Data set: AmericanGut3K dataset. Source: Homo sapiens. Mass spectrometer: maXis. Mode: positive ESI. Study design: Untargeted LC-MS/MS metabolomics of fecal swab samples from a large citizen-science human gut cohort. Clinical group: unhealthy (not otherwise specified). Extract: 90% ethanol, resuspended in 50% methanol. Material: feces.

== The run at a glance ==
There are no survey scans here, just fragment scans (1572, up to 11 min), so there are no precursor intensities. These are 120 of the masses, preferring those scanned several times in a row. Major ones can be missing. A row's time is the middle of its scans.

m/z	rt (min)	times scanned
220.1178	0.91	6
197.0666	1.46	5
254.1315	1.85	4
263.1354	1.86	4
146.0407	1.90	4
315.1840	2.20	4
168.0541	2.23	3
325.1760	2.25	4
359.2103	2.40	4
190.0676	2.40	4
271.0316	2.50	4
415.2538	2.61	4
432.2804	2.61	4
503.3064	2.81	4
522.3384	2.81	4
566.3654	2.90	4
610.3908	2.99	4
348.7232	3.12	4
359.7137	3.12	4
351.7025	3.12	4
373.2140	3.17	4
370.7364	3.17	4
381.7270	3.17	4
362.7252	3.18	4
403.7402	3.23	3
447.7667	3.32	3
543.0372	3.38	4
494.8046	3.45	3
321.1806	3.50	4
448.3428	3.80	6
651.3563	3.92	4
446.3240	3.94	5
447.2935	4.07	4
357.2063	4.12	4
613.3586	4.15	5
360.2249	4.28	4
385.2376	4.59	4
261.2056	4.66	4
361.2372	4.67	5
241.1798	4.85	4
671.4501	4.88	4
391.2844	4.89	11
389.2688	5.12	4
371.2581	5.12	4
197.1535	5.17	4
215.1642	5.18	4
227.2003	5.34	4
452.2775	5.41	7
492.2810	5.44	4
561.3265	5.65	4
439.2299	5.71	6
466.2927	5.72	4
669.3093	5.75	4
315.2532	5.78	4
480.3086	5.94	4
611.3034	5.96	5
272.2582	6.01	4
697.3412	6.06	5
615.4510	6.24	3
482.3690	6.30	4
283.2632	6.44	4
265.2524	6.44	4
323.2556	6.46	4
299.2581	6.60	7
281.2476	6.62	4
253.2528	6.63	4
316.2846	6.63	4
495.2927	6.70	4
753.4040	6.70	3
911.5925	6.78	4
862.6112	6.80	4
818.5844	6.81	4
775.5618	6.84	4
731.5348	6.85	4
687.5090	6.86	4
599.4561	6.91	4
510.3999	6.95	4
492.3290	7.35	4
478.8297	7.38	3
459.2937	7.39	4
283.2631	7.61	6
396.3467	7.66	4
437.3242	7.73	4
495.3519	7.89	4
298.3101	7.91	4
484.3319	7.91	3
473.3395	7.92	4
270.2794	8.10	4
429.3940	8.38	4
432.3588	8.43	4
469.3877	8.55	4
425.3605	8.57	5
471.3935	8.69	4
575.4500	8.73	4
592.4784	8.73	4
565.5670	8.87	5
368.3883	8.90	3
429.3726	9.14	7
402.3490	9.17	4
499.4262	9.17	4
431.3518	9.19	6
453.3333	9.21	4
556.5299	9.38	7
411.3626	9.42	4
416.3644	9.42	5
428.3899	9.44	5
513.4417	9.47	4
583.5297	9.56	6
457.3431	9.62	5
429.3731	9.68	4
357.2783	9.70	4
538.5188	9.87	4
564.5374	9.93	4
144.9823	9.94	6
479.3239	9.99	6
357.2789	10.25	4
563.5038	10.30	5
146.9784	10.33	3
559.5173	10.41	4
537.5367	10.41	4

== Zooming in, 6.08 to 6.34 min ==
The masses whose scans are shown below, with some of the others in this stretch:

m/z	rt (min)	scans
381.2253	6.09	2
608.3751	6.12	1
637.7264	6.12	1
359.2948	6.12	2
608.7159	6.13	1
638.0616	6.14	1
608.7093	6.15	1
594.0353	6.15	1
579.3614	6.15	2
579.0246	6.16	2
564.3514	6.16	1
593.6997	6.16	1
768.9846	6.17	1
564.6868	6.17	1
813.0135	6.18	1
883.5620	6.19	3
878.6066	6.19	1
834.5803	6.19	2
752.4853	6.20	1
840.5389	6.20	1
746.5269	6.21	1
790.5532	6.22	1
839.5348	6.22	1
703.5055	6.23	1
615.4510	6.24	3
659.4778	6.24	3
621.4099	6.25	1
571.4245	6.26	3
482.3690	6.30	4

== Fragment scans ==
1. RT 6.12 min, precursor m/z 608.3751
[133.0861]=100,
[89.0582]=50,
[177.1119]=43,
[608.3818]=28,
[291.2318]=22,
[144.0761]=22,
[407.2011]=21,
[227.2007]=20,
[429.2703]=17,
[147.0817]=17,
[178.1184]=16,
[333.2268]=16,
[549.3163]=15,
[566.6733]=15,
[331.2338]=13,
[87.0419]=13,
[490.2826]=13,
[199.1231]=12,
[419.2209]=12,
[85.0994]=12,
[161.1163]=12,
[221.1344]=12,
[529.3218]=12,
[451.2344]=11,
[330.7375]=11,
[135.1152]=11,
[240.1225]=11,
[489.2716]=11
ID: Small ions: 161.1163 C8H17O3+, 144.0761 C5H10N3O2+. No formula scored well. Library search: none.

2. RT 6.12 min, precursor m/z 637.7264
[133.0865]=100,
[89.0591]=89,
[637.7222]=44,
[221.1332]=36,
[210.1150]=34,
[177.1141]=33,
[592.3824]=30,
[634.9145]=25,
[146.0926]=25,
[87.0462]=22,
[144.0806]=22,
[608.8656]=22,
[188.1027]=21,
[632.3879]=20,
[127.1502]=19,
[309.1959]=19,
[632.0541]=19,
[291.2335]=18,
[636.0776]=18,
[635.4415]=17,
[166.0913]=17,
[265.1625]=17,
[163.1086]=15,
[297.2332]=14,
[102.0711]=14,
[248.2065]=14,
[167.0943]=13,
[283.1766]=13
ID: Small ions: 144.0806 C10H10N+, 89.0591 C4H9O2+. No formula scored well. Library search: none.

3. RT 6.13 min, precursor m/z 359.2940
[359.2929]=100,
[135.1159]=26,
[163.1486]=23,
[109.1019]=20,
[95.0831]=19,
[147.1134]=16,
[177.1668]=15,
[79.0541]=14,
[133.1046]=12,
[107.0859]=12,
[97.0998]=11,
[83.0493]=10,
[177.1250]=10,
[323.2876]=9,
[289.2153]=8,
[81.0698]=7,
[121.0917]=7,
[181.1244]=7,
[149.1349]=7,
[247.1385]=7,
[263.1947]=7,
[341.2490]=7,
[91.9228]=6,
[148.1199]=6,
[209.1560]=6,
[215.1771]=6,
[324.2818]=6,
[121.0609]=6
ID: Composition C24H39O2+; not identified further.

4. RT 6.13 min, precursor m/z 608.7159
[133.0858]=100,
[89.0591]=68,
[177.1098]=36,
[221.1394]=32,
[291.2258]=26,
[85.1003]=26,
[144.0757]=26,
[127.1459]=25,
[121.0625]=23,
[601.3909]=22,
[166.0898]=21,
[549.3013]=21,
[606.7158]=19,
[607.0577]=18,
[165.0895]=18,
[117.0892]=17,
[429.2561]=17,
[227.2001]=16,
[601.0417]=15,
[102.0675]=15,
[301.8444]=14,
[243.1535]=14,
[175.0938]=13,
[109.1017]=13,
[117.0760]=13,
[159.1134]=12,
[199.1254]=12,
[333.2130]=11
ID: Small ions: 144.0757 C5H10N3O2+, 133.0858 C6H13O3+, 89.0591 C4H9O2+, 85.1003 C6H13+. No formula scored well. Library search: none.

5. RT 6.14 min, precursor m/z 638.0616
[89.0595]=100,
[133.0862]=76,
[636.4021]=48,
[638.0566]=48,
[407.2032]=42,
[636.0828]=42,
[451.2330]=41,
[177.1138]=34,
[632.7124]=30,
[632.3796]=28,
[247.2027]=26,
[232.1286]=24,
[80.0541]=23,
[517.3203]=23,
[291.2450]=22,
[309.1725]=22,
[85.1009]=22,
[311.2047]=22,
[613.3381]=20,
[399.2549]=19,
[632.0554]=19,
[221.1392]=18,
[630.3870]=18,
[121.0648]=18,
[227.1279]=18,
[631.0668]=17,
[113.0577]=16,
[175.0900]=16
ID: Small ions: 121.0648 C8H9O+, 89.0595 C4H9O2+, 85.1009 C6H13+. No formula scored well. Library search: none.

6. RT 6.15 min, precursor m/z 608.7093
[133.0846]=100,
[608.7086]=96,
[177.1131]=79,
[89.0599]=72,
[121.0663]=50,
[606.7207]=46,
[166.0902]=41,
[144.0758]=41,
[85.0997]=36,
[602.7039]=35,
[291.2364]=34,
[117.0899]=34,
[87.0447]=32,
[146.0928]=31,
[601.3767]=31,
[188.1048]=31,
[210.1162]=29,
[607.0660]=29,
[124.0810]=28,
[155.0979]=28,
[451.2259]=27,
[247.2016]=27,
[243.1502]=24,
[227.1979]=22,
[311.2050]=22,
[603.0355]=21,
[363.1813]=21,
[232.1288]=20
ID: Small ions: 144.0758 C5H10N3O2+, 89.0599 C4H9O2+. No formula scored well. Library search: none.

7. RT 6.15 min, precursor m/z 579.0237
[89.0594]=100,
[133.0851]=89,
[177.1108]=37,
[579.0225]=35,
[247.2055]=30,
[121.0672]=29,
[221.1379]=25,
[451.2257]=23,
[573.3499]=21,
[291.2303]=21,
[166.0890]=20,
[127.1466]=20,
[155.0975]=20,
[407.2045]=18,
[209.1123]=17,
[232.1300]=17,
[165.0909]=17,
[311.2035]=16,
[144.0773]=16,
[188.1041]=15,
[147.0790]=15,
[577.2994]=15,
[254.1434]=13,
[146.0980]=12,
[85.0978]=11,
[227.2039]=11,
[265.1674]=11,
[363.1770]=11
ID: Small ions: 165.0909 C10H13O2+, 133.0851 C6H13O3+, 89.0594 C4H9O2+. No formula scored well. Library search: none.

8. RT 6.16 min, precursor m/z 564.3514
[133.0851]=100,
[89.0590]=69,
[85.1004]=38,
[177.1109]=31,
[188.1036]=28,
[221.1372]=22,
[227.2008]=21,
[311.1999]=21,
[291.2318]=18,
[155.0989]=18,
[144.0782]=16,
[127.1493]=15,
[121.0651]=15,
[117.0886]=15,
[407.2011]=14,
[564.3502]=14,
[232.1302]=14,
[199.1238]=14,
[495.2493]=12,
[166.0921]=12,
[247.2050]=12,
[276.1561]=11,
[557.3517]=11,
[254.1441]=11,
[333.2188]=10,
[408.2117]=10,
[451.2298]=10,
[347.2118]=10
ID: Ion formula probably C31H50NO8+. This spectrum alone may not be enough to confirm it.
Assigned peaks: 85.1004 = C6H13+; 121.0651 = C8H9O+; 227.2008 = C14H27O2+; 247.2050 = C17H27O+; 291.2318 = C19H31O2+; 311.1999 = C21H27O2+; 451.2298 = C24H35O8+; 564.3502 = C31H50NO8+ precursor

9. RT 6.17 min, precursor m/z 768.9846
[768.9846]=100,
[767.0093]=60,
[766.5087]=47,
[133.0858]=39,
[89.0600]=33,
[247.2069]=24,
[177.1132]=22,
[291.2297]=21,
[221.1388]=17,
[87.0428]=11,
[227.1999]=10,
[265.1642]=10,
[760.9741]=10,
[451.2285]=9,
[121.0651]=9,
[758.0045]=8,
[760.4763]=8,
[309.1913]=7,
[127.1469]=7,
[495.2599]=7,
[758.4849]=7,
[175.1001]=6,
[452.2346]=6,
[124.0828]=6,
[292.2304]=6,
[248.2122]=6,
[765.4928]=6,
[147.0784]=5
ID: Small ions: 133.0858 C6H13O3+, 89.0600 C4H9O2+. No formula scored well. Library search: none.

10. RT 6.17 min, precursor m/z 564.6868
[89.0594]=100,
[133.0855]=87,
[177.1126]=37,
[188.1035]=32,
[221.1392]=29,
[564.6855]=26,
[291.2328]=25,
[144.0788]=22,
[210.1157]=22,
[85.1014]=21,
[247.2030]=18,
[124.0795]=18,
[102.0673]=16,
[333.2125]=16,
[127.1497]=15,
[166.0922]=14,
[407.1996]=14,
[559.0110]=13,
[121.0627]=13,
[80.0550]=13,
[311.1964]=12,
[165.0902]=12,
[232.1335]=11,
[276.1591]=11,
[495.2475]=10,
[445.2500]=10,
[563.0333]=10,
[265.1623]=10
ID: Small ions: 133.0855 C6H13O3+, 89.0594 C4H9O2+, 85.1014 C6H13+. No formula scored well. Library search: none.

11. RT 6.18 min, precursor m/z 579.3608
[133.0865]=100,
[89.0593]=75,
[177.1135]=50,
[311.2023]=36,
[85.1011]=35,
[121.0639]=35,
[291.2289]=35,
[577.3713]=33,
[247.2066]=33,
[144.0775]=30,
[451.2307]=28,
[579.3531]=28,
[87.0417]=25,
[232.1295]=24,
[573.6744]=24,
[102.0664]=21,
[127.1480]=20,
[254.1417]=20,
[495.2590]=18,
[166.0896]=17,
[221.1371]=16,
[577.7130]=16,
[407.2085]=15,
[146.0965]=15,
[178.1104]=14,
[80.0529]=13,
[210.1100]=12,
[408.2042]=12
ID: Small ions: 146.0965 C10H12N+, 127.1480 C9H19+, 89.0593 C4H9O2+, 85.1011 C6H13+. No formula scored well. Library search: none.

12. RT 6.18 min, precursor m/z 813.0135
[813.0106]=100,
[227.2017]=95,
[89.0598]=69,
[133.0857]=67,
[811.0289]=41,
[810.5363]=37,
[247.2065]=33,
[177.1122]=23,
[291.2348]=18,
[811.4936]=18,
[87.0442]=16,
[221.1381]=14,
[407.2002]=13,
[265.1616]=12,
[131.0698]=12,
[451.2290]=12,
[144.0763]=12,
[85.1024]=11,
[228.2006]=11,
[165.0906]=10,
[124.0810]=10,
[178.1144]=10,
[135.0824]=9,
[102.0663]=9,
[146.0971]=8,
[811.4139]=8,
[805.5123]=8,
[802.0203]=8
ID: Small ions: 165.0906 C10H13O2+, 144.0763 C5H10N3O2+, 133.0857 C6H13O3+, 131.0698 C6H11O3+, 89.0598 C4H9O2+, 87.0442 C4H7O2+. No formula scored well. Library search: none.

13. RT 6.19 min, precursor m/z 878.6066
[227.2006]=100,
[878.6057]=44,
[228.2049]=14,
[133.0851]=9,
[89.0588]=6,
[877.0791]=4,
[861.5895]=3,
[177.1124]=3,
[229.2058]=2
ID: Likely CCCCCCCCCCCC(=O)OCCOCCOCCOCCOCCOCCOCCOCCOCCOCCOCCOCCOCCOCCOCCO or a close isomer (C42H84O17, [M+NH4]+). Likely class: Fatty Acyls.
Assigned peaks: 89.0588 = C4H9O2+; 133.0851 = C6H13O3+; 227.2006 = C14H27O2+; 878.6057 = C42H88NO17+ precursor

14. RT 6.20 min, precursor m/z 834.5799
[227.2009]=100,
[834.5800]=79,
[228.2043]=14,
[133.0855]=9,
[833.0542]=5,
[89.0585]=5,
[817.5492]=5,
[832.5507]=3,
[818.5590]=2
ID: Composition C40H84NO16+; not identified further.

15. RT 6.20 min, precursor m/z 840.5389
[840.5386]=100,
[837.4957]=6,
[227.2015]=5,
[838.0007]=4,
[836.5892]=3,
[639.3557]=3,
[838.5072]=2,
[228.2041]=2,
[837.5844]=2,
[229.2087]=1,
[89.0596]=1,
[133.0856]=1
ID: Small ions: 133.0856 C6H13O3+, 89.0596 C4H9O2+. No formula scored well. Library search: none.

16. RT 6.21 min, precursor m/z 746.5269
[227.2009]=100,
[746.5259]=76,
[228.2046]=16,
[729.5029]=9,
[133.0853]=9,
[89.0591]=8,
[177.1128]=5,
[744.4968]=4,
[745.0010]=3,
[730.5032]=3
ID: Composition C36H76NO14+; not identified further.

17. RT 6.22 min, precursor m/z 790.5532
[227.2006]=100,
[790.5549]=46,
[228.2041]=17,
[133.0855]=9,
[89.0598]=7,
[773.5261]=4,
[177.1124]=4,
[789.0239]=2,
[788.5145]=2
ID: Likely CCCCCCCCCCCC(=O)OCCOCCOCCOCCOCCOCCOCCOCCOCCOCCOCCOCCOCCO or a close isomer (C38H76O15, [M+NH4]+). Likely class: Fatty Acyls.
Assigned peaks: 89.0598 = C4H9O2+; 133.0855 = C6H13O3+; 227.2006 = C14H27O2+; 773.5261 = C38H77O15+; 790.5549 = C38H80NO15+ precursor

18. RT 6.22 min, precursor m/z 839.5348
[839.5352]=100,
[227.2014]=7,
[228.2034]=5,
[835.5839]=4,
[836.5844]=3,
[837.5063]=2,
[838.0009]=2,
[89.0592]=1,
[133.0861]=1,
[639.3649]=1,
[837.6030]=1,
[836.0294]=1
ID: Ion formula probably C40H80NaO16+.

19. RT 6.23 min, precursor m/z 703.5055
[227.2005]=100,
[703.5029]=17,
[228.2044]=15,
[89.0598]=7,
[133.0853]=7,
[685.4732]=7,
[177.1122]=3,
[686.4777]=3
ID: Small ions: 133.0853 C6H13O3+, 89.0598 C4H9O2+. No formula scored well. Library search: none.

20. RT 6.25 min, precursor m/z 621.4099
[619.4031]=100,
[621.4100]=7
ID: Ion formula probably C30H60NaO11+. The selected precursor is its M+2 isotope peak.

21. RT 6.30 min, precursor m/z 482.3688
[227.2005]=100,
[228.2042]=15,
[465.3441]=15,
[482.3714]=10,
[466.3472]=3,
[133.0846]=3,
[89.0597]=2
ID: Likely CCCCCCCCCCCC(=O)OCCOCCOCCOCCOCCOCCO or a close isomer (C24H48O8, [M+NH4]+). Likely class: Fatty Acyls.
Assigned peaks: 227.2005 = C14H27O2+; 482.3714 = C24H52NO8+ precursor

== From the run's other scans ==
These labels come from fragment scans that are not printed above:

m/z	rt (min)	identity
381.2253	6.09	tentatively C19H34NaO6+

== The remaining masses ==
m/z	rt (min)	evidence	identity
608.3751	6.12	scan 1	unlabelled
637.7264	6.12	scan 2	unlabelled
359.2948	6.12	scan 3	probably C24H39O2+
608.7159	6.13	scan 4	unlabelled
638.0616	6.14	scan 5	unlabelled
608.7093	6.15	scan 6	unlabelled
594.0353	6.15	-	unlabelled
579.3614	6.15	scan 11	unlabelled
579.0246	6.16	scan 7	unlabelled
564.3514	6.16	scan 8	tentatively C31H50NO8+
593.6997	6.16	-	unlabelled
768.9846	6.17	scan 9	unlabelled
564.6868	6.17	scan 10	unlabelled
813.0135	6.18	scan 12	unlabelled
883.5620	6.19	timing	probably [M+Na]+ of the molecule that gives 878.6066 (C42H84O17), usually a lab contaminant
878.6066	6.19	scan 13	likely CCCCCCCCCCCC(=O)OCCOCCOCCOCCOCCOCCOCCOCCOCCOCCOCCOCCOCCOCCOCCO or an isomer, C42H84O17 [M+NH4]+, usually a lab contaminant
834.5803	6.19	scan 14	probably C40H84NO16+
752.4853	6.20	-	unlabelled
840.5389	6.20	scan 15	unlabelled
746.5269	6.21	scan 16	probably C36H76NO14+
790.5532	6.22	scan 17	likely CCCCCCCCCCCC(=O)OCCOCCOCCOCCOCCOCCOCCOCCOCCOCCOCCOCCOCCO or an isomer, C38H76O15 [M+NH4]+, usually a lab contaminant
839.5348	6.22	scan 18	tentatively C40H80NaO16+
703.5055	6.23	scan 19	unlabelled
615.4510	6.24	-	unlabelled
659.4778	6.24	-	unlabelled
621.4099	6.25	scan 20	perhaps an isotope peak of C30H60NaO11+
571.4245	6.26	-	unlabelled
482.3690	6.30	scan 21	likely CCCCCCCCCCCC(=O)OCCOCCOCCOCCOCCOCCO or an isomer, C24H48O8 [M+NH4]+, usually a lab contaminant

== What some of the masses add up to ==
- At 6.19 min, 2 masses probably come from one molecule, likely CCCCCCCCCCCC(=O)OCCOCCOCCOCCOCCOCCOCCOCCOCCOCCOCCOCCOCCOCCOCCO or an isomer (C42H84O17), usually a lab contaminant: 878.6066 [M+NH4]+ and 883.5620 [M+Na]+.